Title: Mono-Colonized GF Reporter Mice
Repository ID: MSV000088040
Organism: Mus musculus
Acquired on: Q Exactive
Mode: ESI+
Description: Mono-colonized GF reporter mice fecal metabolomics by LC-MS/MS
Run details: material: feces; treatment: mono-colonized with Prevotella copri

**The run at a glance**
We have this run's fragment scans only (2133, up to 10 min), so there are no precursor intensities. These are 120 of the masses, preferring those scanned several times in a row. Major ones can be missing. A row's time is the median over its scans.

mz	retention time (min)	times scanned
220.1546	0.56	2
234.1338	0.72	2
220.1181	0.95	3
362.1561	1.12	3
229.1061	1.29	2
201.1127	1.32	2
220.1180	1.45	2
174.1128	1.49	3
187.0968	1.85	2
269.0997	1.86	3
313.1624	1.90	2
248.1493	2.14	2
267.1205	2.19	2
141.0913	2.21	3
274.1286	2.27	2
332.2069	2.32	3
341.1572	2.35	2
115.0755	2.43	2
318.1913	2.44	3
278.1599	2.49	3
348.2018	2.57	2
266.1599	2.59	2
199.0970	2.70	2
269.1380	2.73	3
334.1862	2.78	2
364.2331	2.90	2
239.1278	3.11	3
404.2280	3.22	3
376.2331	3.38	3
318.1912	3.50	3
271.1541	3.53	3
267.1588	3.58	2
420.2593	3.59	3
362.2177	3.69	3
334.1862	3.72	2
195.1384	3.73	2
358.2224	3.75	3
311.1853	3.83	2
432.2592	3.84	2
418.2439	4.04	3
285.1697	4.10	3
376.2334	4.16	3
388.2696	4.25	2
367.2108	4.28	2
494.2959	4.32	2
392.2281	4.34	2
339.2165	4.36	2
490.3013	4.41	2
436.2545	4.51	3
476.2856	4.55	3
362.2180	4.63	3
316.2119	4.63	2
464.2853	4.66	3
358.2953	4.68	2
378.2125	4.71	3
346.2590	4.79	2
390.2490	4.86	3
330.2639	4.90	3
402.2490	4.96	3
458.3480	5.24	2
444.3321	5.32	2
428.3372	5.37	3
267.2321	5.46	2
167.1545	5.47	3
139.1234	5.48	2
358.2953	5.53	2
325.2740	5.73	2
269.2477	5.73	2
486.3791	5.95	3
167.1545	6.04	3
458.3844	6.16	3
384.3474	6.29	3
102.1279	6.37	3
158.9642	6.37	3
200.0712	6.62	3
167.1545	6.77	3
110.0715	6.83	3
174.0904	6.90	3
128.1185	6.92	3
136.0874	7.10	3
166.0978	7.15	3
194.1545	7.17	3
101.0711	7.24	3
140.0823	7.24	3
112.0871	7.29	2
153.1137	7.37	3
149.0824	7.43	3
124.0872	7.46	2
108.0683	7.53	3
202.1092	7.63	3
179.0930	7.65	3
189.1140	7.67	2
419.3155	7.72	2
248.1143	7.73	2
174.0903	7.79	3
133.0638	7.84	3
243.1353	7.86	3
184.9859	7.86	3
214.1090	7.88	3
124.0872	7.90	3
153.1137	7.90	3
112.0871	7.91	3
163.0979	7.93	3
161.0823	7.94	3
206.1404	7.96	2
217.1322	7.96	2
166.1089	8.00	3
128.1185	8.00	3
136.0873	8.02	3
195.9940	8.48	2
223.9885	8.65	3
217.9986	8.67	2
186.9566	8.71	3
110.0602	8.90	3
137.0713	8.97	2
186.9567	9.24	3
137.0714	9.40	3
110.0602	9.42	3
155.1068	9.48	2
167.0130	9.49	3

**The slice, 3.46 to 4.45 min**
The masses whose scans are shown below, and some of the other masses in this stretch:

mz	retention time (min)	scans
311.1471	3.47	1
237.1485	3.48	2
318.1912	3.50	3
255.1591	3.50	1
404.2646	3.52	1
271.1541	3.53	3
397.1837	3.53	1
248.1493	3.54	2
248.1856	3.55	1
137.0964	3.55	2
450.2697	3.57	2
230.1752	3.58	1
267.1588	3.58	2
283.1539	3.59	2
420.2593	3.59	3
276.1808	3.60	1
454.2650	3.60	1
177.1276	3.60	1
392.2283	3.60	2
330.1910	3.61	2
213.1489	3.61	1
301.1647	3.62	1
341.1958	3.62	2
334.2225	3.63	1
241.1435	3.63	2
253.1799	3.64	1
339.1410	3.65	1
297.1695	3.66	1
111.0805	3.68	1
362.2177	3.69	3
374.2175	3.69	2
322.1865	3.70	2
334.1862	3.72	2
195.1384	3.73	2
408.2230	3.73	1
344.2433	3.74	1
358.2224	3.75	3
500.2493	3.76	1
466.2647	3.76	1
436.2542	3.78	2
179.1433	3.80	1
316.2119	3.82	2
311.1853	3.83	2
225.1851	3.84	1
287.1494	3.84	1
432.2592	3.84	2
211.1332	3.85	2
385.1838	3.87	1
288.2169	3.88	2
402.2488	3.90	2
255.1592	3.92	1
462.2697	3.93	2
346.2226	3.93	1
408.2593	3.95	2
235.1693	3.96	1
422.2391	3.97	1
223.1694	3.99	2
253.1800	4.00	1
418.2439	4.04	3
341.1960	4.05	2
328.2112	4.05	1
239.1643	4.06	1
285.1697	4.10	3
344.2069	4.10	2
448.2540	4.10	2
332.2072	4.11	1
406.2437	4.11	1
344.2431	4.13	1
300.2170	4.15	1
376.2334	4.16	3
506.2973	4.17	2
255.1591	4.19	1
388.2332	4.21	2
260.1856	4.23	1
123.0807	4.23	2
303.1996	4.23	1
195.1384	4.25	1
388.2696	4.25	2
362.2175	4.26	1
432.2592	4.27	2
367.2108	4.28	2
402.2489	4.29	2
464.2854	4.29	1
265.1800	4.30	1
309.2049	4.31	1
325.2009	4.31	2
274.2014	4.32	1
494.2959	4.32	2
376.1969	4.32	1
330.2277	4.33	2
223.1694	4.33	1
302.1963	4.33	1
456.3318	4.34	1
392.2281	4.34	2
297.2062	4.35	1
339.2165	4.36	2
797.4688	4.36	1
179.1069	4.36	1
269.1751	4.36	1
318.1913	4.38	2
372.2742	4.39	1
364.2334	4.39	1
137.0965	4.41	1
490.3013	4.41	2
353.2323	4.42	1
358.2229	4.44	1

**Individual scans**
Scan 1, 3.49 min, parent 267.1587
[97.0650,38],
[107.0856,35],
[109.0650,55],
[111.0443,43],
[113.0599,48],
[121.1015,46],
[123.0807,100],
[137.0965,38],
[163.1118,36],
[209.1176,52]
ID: The ion is C15H23O4+.
Assigned peaks:
m/z 97.0650 C6H9O+
m/z 107.0856 C8H11+
m/z 109.0650 C7H9O+
m/z 111.0443 C6H7O2+
m/z 113.0599 C6H9O2+
m/z 163.1118 C11H15O+
m/z 209.1176 C12H17O3+ (C3H6O lost)

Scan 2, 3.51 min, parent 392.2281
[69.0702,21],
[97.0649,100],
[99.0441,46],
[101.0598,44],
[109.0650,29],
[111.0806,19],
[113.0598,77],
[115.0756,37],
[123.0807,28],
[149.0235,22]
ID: Likely formula C18H30O8 ([M+NH4]+, ion C18H34NO8+).
Candidates for C18H30O8 [M+NH4]+, with the chance of each:
CC(OCC1CO1)C(OCC1CO1)C(OCC1CO1)C(C)OCC1CO1: 7%
C(OCC(COCC1CO1)C(COCC1CO1)COCC1CO1)C1CO1: 4%
something else: 89%
Assigned peaks:
m/z 69.0702 C5H9+
m/z 97.0649 C6H9O+
m/z 99.0441 C5H7O2+
m/z 101.0598 C5H9O2+
m/z 109.0650 C7H9O+
m/z 111.0806 C7H11O+
m/z 113.0598 C6H9O2+
m/z 115.0756 C6H11O2+
m/z 149.0235 C8H5O3+

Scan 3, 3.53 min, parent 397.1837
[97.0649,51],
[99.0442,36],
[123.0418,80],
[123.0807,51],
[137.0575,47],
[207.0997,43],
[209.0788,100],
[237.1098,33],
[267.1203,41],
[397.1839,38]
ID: Elutes with scan 2, and the two masses fit one molecule, C18H30O8, as [M+NH4]+ there and [M+Na]+ here. That would make the ion C18H30NaO8+.
Assigned peaks:
m/z 97.0649 C6H9O+
m/z 99.0442 C5H7O2+
m/z 123.0418 C5H8NaO2+
m/z 137.0575 C6H10NaO2+
m/z 207.0997 C10H16NaO3+
m/z 209.0788 C9H14NaO4+
m/z 237.1098 C11H18NaO4+
m/z 267.1203 C12H20NaO5+
m/z 397.1839 C18H30NaO8+ precursor

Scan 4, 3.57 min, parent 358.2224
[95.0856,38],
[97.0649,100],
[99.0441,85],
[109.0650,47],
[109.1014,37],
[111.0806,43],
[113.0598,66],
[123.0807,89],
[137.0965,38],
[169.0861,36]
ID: Tentative composition C18H32NO6+.
Assigned peaks:
m/z 95.0856 C7H11+
m/z 97.0649 C6H9O+
m/z 99.0441 C5H7O2+
m/z 109.0650 C7H9O+
m/z 109.1014 C8H13+
m/z 111.0806 C7H11O+
m/z 113.0598 C6H9O2+
m/z 169.0861 C9H13O3+

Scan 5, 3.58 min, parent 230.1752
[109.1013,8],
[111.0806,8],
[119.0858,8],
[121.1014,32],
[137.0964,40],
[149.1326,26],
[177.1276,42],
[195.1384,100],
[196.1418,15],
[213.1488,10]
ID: Likely formula C12H20O3 ([M+NH4]+, ion C12H24NO3+).
Assigned peaks:
m/z 109.1013 C8H13+
m/z 111.0806 C7H11O+
m/z 119.0858 C9H11+
m/z 149.1326 C11H17+
m/z 177.1276 C12H17O+ (2 H2O + NH3 lost)
m/z 195.1384 C12H19O2+ (H2O + NH3 lost)
m/z 213.1488 C12H21O3+ (NH3 lost)

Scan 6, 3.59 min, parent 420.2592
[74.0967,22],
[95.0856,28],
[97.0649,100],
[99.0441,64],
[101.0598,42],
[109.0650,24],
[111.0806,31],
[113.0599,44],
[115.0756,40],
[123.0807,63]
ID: The ion is C20H38NO8+.
Assigned peaks:
m/z 95.0856 C7H11+
m/z 97.0649 C6H9O+
m/z 99.0441 C5H7O2+
m/z 101.0598 C5H9O2+
m/z 109.0650 C7H9O+
m/z 111.0806 C7H11O+
m/z 113.0599 C6H9O2+
m/z 115.0756 C6H11O2+

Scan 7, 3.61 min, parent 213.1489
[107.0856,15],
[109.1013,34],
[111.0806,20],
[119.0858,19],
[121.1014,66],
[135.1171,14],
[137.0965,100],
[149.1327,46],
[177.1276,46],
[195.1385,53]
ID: Comes out with scan 5, and together they fit one molecule, C12H20O3, as [M+NH4]+ there and [M+H]+ here. That would make the ion C12H21O3+.
Assigned peaks:
m/z 107.0856 C8H11+
m/z 109.1013 C8H13+
m/z 111.0806 C7H11O+
m/z 119.0858 C9H11+
m/z 135.1171 C10H15+ (C2H6O3 lost)
m/z 149.1327 C11H17+ (CH2O2 + H2O lost)
m/z 177.1276 C12H17O+ (2 H2O lost)
m/z 195.1385 C12H19O2+ (H2O lost)

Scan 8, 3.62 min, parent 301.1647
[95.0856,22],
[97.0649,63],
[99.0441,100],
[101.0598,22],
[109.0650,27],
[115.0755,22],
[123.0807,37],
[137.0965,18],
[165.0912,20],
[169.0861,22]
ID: The ion is C15H25O6+.
Assigned peaks:
m/z 95.0856 C7H11+
m/z 97.0649 C6H9O+
m/z 99.0441 C5H7O2+
m/z 101.0598 C5H9O2+
m/z 109.0650 C7H9O+
m/z 115.0755 C6H11O2+
m/z 165.0912 C10H13O2+
m/z 169.0861 C9H13O3+

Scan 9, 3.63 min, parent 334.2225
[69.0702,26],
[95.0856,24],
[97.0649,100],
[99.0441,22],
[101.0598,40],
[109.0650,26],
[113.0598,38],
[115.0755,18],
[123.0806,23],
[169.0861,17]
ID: Likely formula C16H28O6 ([M+NH4]+, ion C16H32NO6+).
Assigned peaks:
m/z 69.0702 C5H9+
m/z 95.0856 C7H11+
m/z 97.0649 C6H9O+
m/z 99.0441 C5H7O2+
m/z 101.0598 C5H9O2+
m/z 109.0650 C7H9O+
m/z 113.0598 C6H9O2+
m/z 115.0755 C6H11O2+
m/z 169.0861 C9H13O3+

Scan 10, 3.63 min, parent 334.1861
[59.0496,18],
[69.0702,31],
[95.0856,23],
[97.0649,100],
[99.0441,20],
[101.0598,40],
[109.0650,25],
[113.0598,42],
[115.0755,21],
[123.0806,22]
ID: Likely formula C15H24O7 ([M+NH4]+, ion C15H28NO7+).
Candidates for C15H24O7 [M+NH4]+, with the chance of each:
CC1(C)OCC(C2OC(C)(C)OC2C2OC(C)(C)OC2=O)O1: 11%
something else: 89%
Assigned peaks:
m/z 59.0496 C3H7O+
m/z 69.0702 C5H9+
m/z 95.0856 C7H11+
m/z 97.0649 C6H9O+
m/z 99.0441 C5H7O2+
m/z 101.0598 C5H9O2+
m/z 109.0650 C7H9O+
m/z 113.0598 C6H9O2+
m/z 115.0755 C6H11O2+

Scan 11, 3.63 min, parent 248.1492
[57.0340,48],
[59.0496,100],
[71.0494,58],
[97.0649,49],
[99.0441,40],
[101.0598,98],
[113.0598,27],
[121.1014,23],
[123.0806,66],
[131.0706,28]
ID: Likely formula C11H18O5 ([M+NH4]+, ion C11H22NO5+).
Assigned peaks:
m/z 57.0340 C3H5O+
m/z 59.0496 C3H7O+
m/z 71.0494 C4H7O+
m/z 97.0649 C6H9O+
m/z 99.0441 C5H7O2+
m/z 101.0598 C5H9O2+
m/z 113.0598 C6H9O2+
m/z 131.0706 C6H11O3+

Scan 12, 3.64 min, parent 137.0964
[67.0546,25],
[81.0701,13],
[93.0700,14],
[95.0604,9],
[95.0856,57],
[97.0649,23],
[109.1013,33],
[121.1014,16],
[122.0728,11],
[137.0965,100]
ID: The ion is C9H13O+.
Assigned peaks:
m/z 67.0546 C5H7+ (C4H6O lost)
m/z 81.0701 C6H9+ (C3H4O lost)
m/z 93.0700 C7H9+ (C2H4O lost)
m/z 95.0856 C7H11+ (C2H2O lost)
m/z 97.0649 C6H9O+ (C3H4 lost)
m/z 109.1013 C8H13+ (CO lost)
m/z 122.0728 C8H10O+•

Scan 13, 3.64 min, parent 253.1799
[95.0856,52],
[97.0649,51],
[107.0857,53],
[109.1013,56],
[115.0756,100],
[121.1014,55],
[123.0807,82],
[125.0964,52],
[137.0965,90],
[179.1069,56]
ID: Likely formula C15H24O3 ([M+H]+, ion C15H25O3+).
Assigned peaks:
m/z 95.0856 C7H11+
m/z 97.0649 C6H9O+
m/z 107.0857 C8H11+
m/z 109.1013 C8H13+
m/z 115.0756 C6H11O2+
m/z 125.0964 C8H13O+
m/z 179.1069 C11H15O2+ (C4H10O lost)

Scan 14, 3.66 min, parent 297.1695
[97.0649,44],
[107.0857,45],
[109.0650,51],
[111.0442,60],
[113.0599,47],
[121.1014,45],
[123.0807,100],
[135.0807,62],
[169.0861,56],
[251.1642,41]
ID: The ion is C16H25O5+.
Assigned peaks:
m/z 97.0649 C6H9O+
m/z 107.0857 C8H11+
m/z 109.0650 C7H9O+
m/z 111.0442 C6H7O2+
m/z 113.0599 C6H9O2+
m/z 135.0807 C9H11O+
m/z 169.0861 C9H13O3+
m/z 251.1642 C15H23O3+ (CH2O2 lost)

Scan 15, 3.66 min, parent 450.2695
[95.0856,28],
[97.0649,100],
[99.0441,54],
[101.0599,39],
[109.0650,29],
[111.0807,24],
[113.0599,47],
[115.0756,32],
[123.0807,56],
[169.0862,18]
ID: Likely formula C21H36O9 ([M+NH4]+, ion C21H40NO9+).
Assigned peaks:
m/z 95.0856 C7H11+
m/z 97.0649 C6H9O+
m/z 99.0441 C5H7O2+
m/z 101.0599 C5H9O2+
m/z 109.0650 C7H9O+
m/z 111.0807 C7H11O+
m/z 113.0599 C6H9O2+
m/z 115.0756 C6H11O2+
m/z 169.0862 C9H13O3+

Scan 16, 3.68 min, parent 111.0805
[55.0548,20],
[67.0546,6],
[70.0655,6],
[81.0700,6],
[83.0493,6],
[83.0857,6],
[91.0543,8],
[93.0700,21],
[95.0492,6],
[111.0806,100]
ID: Formula only (level 4): ion C7H11O+; adduct uncertain.
Assigned peaks:
m/z 55.0548 C4H7+ (C3H4O lost)
m/z 67.0546 C5H7+ (C2H4O lost)
m/z 81.0700 C6H9+ (CH2O lost)
m/z 83.0493 C5H7O+ (C2H4 lost)
m/z 83.0857 C6H11+ (CO lost)
m/z 93.0700 C7H9+ (H2O lost)
m/z 95.0492 C6H7O+ (CH4 lost)
m/z 111.0806 C7H11O+ precursor

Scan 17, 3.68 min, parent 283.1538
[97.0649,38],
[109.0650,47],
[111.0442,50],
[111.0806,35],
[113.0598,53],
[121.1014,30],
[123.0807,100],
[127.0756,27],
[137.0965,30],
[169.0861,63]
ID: The ion is C15H23O5+.
Assigned peaks:
m/z 97.0649 C6H9O+
m/z 109.0650 C7H9O+
m/z 111.0442 C6H7O2+
m/z 111.0806 C7H11O+
m/z 113.0598 C6H9O2+
m/z 127.0756 C7H11O2+
m/z 169.0861 C9H13O3+

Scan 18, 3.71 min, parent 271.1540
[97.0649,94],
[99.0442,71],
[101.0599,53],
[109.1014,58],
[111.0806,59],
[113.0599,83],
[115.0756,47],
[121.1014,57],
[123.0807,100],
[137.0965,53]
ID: The ion is C14H23O5+.
Assigned peaks:
m/z 97.0649 C6H9O+
m/z 99.0442 C5H7O2+
m/z 101.0599 C5H9O2+
m/z 109.1014 C8H13+
m/z 111.0806 C7H11O+
m/z 113.0599 C6H9O2+
m/z 115.0756 C6H11O2+

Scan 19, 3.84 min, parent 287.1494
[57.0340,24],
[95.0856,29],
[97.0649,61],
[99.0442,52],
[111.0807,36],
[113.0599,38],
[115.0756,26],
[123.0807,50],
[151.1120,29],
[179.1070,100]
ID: Likely formula C14H22O6 ([M+H]+, ion C14H23O6+).
Assigned peaks:
m/z 57.0340 C3H5O+
m/z 95.0856 C7H11+
m/z 97.0649 C6H9O+
m/z 99.0442 C5H7O2+
m/z 111.0807 C7H11O+
m/z 113.0599 C6H9O2+
m/z 115.0756 C6H11O2+
m/z 151.1120 C10H15O+
m/z 179.1070 C11H15O2+

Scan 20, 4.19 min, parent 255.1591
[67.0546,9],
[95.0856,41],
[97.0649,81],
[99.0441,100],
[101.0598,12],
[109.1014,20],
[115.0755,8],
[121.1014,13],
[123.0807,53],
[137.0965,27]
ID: The ion is C14H23O4+.
Assigned peaks:
m/z 67.0546 C5H7+
m/z 95.0856 C7H11+
m/z 97.0649 C6H9O+
m/z 99.0441 C5H7O2+
m/z 101.0598 C5H9O2+
m/z 109.1014 C8H13+
m/z 115.0755 C6H11O2+

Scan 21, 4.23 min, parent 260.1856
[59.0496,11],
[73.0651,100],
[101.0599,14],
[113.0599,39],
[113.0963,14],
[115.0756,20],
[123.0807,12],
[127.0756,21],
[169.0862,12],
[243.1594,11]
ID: The ion is C13H26NO4+.
Assigned peaks:
m/z 59.0496 C3H7O+
m/z 73.0651 C4H9O+
m/z 101.0599 C5H9O2+
m/z 113.0599 C6H9O2+
m/z 113.0963 C7H13O+
m/z 115.0756 C6H11O2+
m/z 127.0756 C7H11O2+
m/z 243.1594 C13H23O4+ (NH3 lost)

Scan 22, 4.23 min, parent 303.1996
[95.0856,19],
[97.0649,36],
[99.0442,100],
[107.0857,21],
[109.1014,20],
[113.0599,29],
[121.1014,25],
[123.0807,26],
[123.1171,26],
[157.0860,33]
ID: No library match. Tentative formulas, best first: C16H31O3S+ 0.65. If C16H31O3S+: fragments: 157.0860 C8H13O3+, 123.1171 C9H15+, 113.0599 C6H9O2+, 109.1014 C8H13+, 107.0857 C8H11+, 99.0442 C5H7O2+, 97.0649 C6H9O+, 95.0856 C7H11+.

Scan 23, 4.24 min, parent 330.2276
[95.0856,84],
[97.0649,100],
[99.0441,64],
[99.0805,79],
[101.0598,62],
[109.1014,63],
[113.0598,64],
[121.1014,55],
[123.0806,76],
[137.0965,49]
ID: Likely formula C17H28O5 ([M+NH4]+, ion C17H32NO5+).
Assigned peaks:
m/z 95.0856 C7H11+
m/z 97.0649 C6H9O+
m/z 99.0441 C5H7O2+
m/z 99.0805 C6H11O+
m/z 101.0598 C5H9O2+
m/z 109.1014 C8H13+
m/z 113.0598 C6H9O2+

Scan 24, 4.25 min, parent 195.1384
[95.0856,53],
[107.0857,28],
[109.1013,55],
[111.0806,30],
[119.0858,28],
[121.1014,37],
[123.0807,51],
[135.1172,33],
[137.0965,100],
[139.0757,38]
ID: Likely formula C12H18O2 ([M+H]+, ion C12H19O2+).
Assigned peaks:
m/z 95.0856 C7H11+
m/z 107.0857 C8H11+ (C4H8O2 lost)
m/z 109.1013 C8H13+ (C4H6O2 lost)
m/z 111.0806 C7H11O+ (C5H8O lost)
m/z 119.0858 C9H11+ (C3H8O2 lost)
m/z 135.1172 C10H15+ (C2H4O2 lost)
m/z 139.0757 C8H11O2+ (C4H8 lost)

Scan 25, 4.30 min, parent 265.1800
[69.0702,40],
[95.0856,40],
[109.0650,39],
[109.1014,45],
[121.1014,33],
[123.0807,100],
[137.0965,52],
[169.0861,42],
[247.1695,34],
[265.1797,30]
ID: The ion is C16H25O3+.
Assigned peaks:
m/z 69.0702 C5H9+
m/z 95.0856 C7H11+
m/z 109.0650 C7H9O+
m/z 109.1014 C8H13+
m/z 169.0861 C9H13O3+ (C7H12 lost)
m/z 247.1695 C16H23O2+ (H2O lost)
m/z 265.1797 C16H25O3+ precursor

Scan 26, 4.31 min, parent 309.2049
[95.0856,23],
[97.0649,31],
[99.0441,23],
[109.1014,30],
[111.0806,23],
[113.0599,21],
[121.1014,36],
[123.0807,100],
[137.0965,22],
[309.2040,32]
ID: The ion is C18H29O4+.
Assigned peaks:
m/z 95.0856 C7H11+
m/z 97.0649 C6H9O+
m/z 99.0441 C5H7O2+
m/z 109.1014 C8H13+
m/z 111.0806 C7H11O+
m/z 113.0599 C6H9O2+
m/z 309.2040 C18H29O4+ precursor

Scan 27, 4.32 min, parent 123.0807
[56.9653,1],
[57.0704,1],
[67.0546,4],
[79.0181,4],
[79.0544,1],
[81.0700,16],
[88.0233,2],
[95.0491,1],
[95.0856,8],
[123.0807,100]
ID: The ion is C8H11O+.
Assigned peaks:
m/z 57.0704 C4H9+ (C4H2O lost)
m/z 67.0546 C5H7+ (C3H4O lost)
m/z 79.0181 C5H3O+ (C3H8 lost)
m/z 79.0544 C6H7+ (C2H4O lost)
m/z 81.0700 C6H9+ (C2H2O lost)
m/z 95.0491 C6H7O+ (C2H4 lost)
m/z 95.0856 C7H11+ (CO lost)

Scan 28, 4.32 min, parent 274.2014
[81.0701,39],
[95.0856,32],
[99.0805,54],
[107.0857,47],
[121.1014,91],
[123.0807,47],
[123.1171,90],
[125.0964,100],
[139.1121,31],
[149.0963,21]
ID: The ion is C14H28NO4+.
Assigned peaks:
m/z 81.0701 C6H9+
m/z 95.0856 C7H11+
m/z 99.0805 C6H11O+
m/z 107.0857 C8H11+
m/z 123.1171 C9H15+
m/z 125.0964 C8H13O+
m/z 139.1121 C9H15O+
m/z 149.0963 C10H13O+

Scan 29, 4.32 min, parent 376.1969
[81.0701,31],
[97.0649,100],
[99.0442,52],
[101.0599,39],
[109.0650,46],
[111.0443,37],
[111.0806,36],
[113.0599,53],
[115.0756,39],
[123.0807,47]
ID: Likely formula C17H26O8 ([M+NH4]+, ion C17H30NO8+).
Assigned peaks:
m/z 81.0701 C6H9+
m/z 97.0649 C6H9O+
m/z 99.0442 C5H7O2+
m/z 101.0599 C5H9O2+
m/z 109.0650 C7H9O+
m/z 111.0443 C6H7O2+
m/z 111.0806 C7H11O+
m/z 113.0599 C6H9O2+
m/z 115.0756 C6H11O2+

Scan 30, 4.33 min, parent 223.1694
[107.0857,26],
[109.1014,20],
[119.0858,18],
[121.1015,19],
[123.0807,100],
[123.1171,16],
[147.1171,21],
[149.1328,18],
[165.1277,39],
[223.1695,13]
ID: The ion is C14H23O2+.
Assigned peaks:
m/z 107.0857 C8H11+
m/z 109.1014 C8H13+
m/z 119.0858 C9H11+
m/z 123.1171 C9H15+
m/z 147.1171 C11H15+ (C3H8O2 lost)
m/z 149.1328 C11H17+ (C3H6O2 lost)
m/z 165.1277 C11H17O+ (C3H6O lost)
m/z 223.1695 C14H23O2+ precursor

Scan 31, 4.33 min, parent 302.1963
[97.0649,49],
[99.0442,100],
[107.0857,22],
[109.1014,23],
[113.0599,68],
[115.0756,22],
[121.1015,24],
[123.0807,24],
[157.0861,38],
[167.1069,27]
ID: The ion is C15H28NO5+.
Assigned peaks:
m/z 97.0649 C6H9O+
m/z 99.0442 C5H7O2+
m/z 107.0857 C8H11+
m/z 109.1014 C8H13+
m/z 113.0599 C6H9O2+
m/z 115.0756 C6H11O2+
m/z 157.0861 C8H13O3+
m/z 167.1069 C10H15O2+

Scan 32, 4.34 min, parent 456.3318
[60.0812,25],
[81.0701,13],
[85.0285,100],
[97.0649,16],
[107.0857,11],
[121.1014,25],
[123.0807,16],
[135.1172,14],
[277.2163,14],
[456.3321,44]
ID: Fragments are those of a acylcarnitine. Mass fits CAR 18:2;O2, C25H45NO6, as [M+H]+.
Assigned peaks:
m/z 60.0812 C3H10N+
m/z 81.0701 C6H9+
m/z 85.0285 C4H5O2+
m/z 97.0649 C6H9O+
m/z 107.0857 C8H11+
m/z 135.1172 C10H15+
m/z 277.2163 C18H29O2+
m/z 456.3321 C25H46NO6+ precursor

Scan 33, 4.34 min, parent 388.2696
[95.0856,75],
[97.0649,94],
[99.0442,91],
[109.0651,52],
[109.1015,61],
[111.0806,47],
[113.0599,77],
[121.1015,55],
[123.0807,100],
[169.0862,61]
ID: The ion is C20H38NO6+.
Assigned peaks:
m/z 95.0856 C7H11+
m/z 97.0649 C6H9O+
m/z 99.0442 C5H7O2+
m/z 109.0651 C7H9O+
m/z 109.1015 C8H13+
m/z 111.0806 C7H11O+
m/z 113.0599 C6H9O2+
m/z 169.0862 C9H13O3+

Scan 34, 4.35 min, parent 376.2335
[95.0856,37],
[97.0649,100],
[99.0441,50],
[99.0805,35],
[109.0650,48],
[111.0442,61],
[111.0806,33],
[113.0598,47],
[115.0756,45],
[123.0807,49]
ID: Likely formula C18H30O7 ([M+NH4]+, ion C18H34NO7+).
Assigned peaks:
m/z 95.0856 C7H11+
m/z 97.0649 C6H9O+
m/z 99.0441 C5H7O2+
m/z 99.0805 C6H11O+
m/z 109.0650 C7H9O+
m/z 111.0442 C6H7O2+
m/z 111.0806 C7H11O+
m/z 113.0598 C6H9O2+
m/z 115.0756 C6H11O2+

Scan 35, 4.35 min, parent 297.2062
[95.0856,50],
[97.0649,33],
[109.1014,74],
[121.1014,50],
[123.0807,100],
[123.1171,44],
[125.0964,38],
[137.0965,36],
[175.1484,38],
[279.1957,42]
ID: The ion is C17H29O4+.
Assigned peaks:
m/z 95.0856 C7H11+
m/z 97.0649 C6H9O+
m/z 109.1014 C8H13+
m/z 123.1171 C9H15+
m/z 125.0964 C8H13O+
m/z 175.1484 C13H19+
m/z 279.1957 C17H27O3+ (H2O lost)

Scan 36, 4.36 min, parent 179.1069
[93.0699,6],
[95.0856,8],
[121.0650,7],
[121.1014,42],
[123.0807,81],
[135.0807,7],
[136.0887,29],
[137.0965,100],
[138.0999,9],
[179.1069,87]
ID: The ion is C11H15O2+.
Assigned peaks:
m/z 93.0699 C7H9+ (C4H6O2 lost)
m/z 95.0856 C7H11+ (C4H4O2 lost)
m/z 121.0650 C8H9O+ (C3H6O lost)
m/z 135.0807 C9H11O+ (C2H4O lost)
m/z 136.0887 C9H12O+•
m/z 179.1069 C11H15O2+ precursor

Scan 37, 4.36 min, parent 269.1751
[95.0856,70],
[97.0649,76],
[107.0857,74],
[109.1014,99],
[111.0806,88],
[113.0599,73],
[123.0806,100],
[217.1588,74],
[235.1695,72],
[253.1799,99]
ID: Likely formula C15H24O4 ([M+H]+, ion C15H25O4+).
Assigned peaks:
m/z 95.0856 C7H11+
m/z 97.0649 C6H9O+
m/z 107.0857 C8H11+
m/z 109.1014 C8H13+
m/z 111.0806 C7H11O+
m/z 113.0599 C6H9O2+

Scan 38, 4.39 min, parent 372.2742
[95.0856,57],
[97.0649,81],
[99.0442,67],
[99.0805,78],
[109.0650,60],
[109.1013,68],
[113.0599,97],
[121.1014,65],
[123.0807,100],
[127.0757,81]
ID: The ion is C20H38NO5+.
Assigned peaks:
m/z 95.0856 C7H11+
m/z 97.0649 C6H9O+
m/z 99.0442 C5H7O2+
m/z 99.0805 C6H11O+
m/z 109.0650 C7H9O+
m/z 109.1013 C8H13+
m/z 113.0599 C6H9O2+
m/z 127.0757 C7H11O2+

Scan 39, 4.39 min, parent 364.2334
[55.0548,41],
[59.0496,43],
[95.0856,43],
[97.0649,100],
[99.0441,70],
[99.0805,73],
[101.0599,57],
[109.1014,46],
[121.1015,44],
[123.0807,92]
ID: Likely formula C17H30O7 ([M+NH4]+, ion C17H34NO7+).
Assigned peaks:
m/z 55.0548 C4H7+
m/z 59.0496 C3H7O+
m/z 95.0856 C7H11+
m/z 97.0649 C6H9O+
m/z 99.0441 C5H7O2+
m/z 99.0805 C6H11O+
m/z 101.0599 C5H9O2+
m/z 109.1014 C8H13+

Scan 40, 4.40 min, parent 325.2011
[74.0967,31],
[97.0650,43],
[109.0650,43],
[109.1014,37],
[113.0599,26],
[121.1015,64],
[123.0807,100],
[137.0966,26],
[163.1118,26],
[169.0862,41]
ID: The ion is C18H29O5+.
Assigned peaks:
m/z 97.0650 C6H9O+
m/z 109.0650 C7H9O+
m/z 109.1014 C8H13+
m/z 113.0599 C6H9O2+
m/z 163.1118 C11H15O+
m/z 169.0862 C9H13O3+

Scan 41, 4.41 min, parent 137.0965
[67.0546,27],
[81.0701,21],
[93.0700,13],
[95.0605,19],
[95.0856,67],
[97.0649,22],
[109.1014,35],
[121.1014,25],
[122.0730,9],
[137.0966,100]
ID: The ion is C9H13O+.
Assigned peaks:
m/z 67.0546 C5H7+ (C4H6O lost)
m/z 81.0701 C6H9+ (C3H4O lost)
m/z 93.0700 C7H9+ (C2H4O lost)
m/z 95.0856 C7H11+ (C2H2O lost)
m/z 97.0649 C6H9O+ (C3H4 lost)
m/z 109.1014 C8H13+ (CO lost)
m/z 122.0730 C8H10O+•

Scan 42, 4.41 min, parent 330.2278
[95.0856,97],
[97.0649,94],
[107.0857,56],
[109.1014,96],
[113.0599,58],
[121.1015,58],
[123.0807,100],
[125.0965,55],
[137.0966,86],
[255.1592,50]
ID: Likely formula C17H28O5 ([M+NH4]+, ion C17H32NO5+).
Assigned peaks:
m/z 95.0856 C7H11+
m/z 97.0649 C6H9O+
m/z 107.0857 C8H11+
m/z 109.1014 C8H13+
m/z 113.0599 C6H9O2+
m/z 125.0965 C8H13O+
m/z 255.1592 C14H23O4+ (C3H9NO lost)

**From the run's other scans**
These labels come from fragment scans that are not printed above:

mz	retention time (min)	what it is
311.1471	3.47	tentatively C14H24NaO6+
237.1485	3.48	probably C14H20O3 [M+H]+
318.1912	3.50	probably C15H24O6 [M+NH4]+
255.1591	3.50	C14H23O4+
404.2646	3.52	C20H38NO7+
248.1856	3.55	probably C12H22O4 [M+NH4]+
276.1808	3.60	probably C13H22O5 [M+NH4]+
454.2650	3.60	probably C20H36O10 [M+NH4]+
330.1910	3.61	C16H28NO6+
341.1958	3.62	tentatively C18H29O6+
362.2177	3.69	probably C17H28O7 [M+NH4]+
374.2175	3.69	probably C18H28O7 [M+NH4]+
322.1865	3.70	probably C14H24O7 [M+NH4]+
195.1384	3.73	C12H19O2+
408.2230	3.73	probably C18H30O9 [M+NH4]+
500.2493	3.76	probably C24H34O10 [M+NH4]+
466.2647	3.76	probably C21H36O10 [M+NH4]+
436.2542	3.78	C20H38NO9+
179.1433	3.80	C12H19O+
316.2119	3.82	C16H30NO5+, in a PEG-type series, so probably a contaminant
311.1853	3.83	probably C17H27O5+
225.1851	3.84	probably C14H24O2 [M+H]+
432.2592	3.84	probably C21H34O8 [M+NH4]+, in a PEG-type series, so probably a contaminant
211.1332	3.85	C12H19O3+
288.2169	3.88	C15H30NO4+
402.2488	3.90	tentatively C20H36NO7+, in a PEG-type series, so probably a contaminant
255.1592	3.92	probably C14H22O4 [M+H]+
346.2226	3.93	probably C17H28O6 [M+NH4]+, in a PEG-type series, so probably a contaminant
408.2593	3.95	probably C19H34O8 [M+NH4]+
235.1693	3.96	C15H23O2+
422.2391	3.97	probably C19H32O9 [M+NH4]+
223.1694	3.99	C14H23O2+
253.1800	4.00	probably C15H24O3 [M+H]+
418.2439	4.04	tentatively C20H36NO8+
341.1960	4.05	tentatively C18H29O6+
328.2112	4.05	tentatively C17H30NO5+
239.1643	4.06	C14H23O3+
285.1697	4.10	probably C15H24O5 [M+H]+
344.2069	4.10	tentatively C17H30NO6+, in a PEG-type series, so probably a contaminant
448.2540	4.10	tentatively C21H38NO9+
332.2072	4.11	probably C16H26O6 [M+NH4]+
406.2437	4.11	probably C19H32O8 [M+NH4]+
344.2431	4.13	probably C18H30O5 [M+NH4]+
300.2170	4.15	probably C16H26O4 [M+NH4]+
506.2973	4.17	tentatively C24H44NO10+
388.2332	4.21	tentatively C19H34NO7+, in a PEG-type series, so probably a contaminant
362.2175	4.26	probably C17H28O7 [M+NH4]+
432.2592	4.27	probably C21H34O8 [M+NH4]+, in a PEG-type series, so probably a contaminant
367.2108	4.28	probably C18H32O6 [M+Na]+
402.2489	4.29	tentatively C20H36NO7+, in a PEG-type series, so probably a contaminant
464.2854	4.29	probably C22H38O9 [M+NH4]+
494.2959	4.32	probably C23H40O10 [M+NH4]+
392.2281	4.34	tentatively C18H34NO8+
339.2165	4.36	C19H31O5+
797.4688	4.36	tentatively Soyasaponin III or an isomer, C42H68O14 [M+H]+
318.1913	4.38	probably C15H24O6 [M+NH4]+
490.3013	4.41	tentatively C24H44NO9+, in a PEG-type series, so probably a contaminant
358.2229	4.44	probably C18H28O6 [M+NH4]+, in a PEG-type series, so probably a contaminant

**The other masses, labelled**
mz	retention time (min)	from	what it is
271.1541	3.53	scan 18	C14H23O5+
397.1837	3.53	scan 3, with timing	probably [M+Na]+ of the molecule that gives 392.2283 (C18H30O8)
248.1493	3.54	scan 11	probably C11H18O5 [M+NH4]+
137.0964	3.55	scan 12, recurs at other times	C9H13O+ (perhaps background, or a peak's tail)
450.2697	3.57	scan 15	probably C21H36O9 [M+NH4]+
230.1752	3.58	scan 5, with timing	probably [M+NH4]+ of the molecule that gives 213.1489 (C12H20O3)
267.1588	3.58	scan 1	C15H23O4+
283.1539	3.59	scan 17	C15H23O5+
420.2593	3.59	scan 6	C20H38NO8+
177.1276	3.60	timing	probably [M+H-2H2O]+ of the molecule that gives 213.1489 (C12H20O3)
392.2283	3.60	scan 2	probably C18H30O8 [M+NH4]+
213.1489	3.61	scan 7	probably C12H20O3 [M+H]+
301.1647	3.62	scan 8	C15H25O6+
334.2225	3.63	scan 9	probably C16H28O6 [M+NH4]+
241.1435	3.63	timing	probably [M+H-H2O]+ of the molecule that gives 276.1808 (C13H22O5)
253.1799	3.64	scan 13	probably C15H24O3 [M+H]+
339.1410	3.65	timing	probably [M+Na]+ of the molecule that gives 334.1862 (C15H24O7)
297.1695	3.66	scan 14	C16H25O5+
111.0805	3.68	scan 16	C7H11O+
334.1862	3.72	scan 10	probably C15H24O7 [M+NH4]+
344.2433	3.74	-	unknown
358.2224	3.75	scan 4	tentatively C18H32NO6+, in a PEG-type series, so probably a contaminant
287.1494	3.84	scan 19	probably C14H22O6 [M+H]+
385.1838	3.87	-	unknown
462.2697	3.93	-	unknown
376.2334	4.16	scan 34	probably C18H30O7 [M+NH4]+
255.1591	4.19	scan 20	C14H23O4+
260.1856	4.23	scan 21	C13H26NO4+
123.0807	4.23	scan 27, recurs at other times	C8H11O+ (perhaps background, or a peak's tail)
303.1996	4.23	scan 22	unknown
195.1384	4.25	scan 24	probably C12H18O2 [M+H]+
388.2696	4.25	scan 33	C20H38NO6+
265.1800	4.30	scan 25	C16H25O3+
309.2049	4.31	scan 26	C18H29O4+
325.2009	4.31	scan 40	C18H29O5+
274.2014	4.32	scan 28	C14H28NO4+
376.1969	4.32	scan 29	probably C17H26O8 [M+NH4]+
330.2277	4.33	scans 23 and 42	probably C17H28O5 [M+NH4]+
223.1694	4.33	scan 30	C14H23O2+
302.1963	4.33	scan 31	C15H28NO5+
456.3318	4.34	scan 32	CAR 18:2;O2, C25H45NO6 [M+H]+
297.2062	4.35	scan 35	C17H29O4+
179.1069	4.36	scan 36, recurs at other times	C11H15O2+ (perhaps background, or a peak's tail)
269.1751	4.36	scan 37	probably C15H24O4 [M+H]+
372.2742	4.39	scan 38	C20H38NO5+
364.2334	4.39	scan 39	probably C17H30O7 [M+NH4]+
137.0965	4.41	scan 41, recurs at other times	C9H13O+ (perhaps background, or a peak's tail)
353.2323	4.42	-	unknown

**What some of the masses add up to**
- At 3.60 min, 2 masses probably come from one molecule, C13H22O5: 276.1808 [M+NH4]+ and 241.1435 [M+H-H2O]+.
- At 3.60 min, 2 masses probably come from one molecule, C18H30O8: 392.2283 [M+NH4]+ and 397.1837 [M+Na]+.
- At 3.61 min, 3 masses probably come from one molecule, C12H20O3: 213.1489 [M+H]+, 230.1752 [M+NH4]+ and 177.1276 [M+H-2H2O]+.
- At 3.72 min, 2 masses probably come from one molecule, C15H24O7: 334.1862 [M+NH4]+ and 339.1410 [M+Na]+.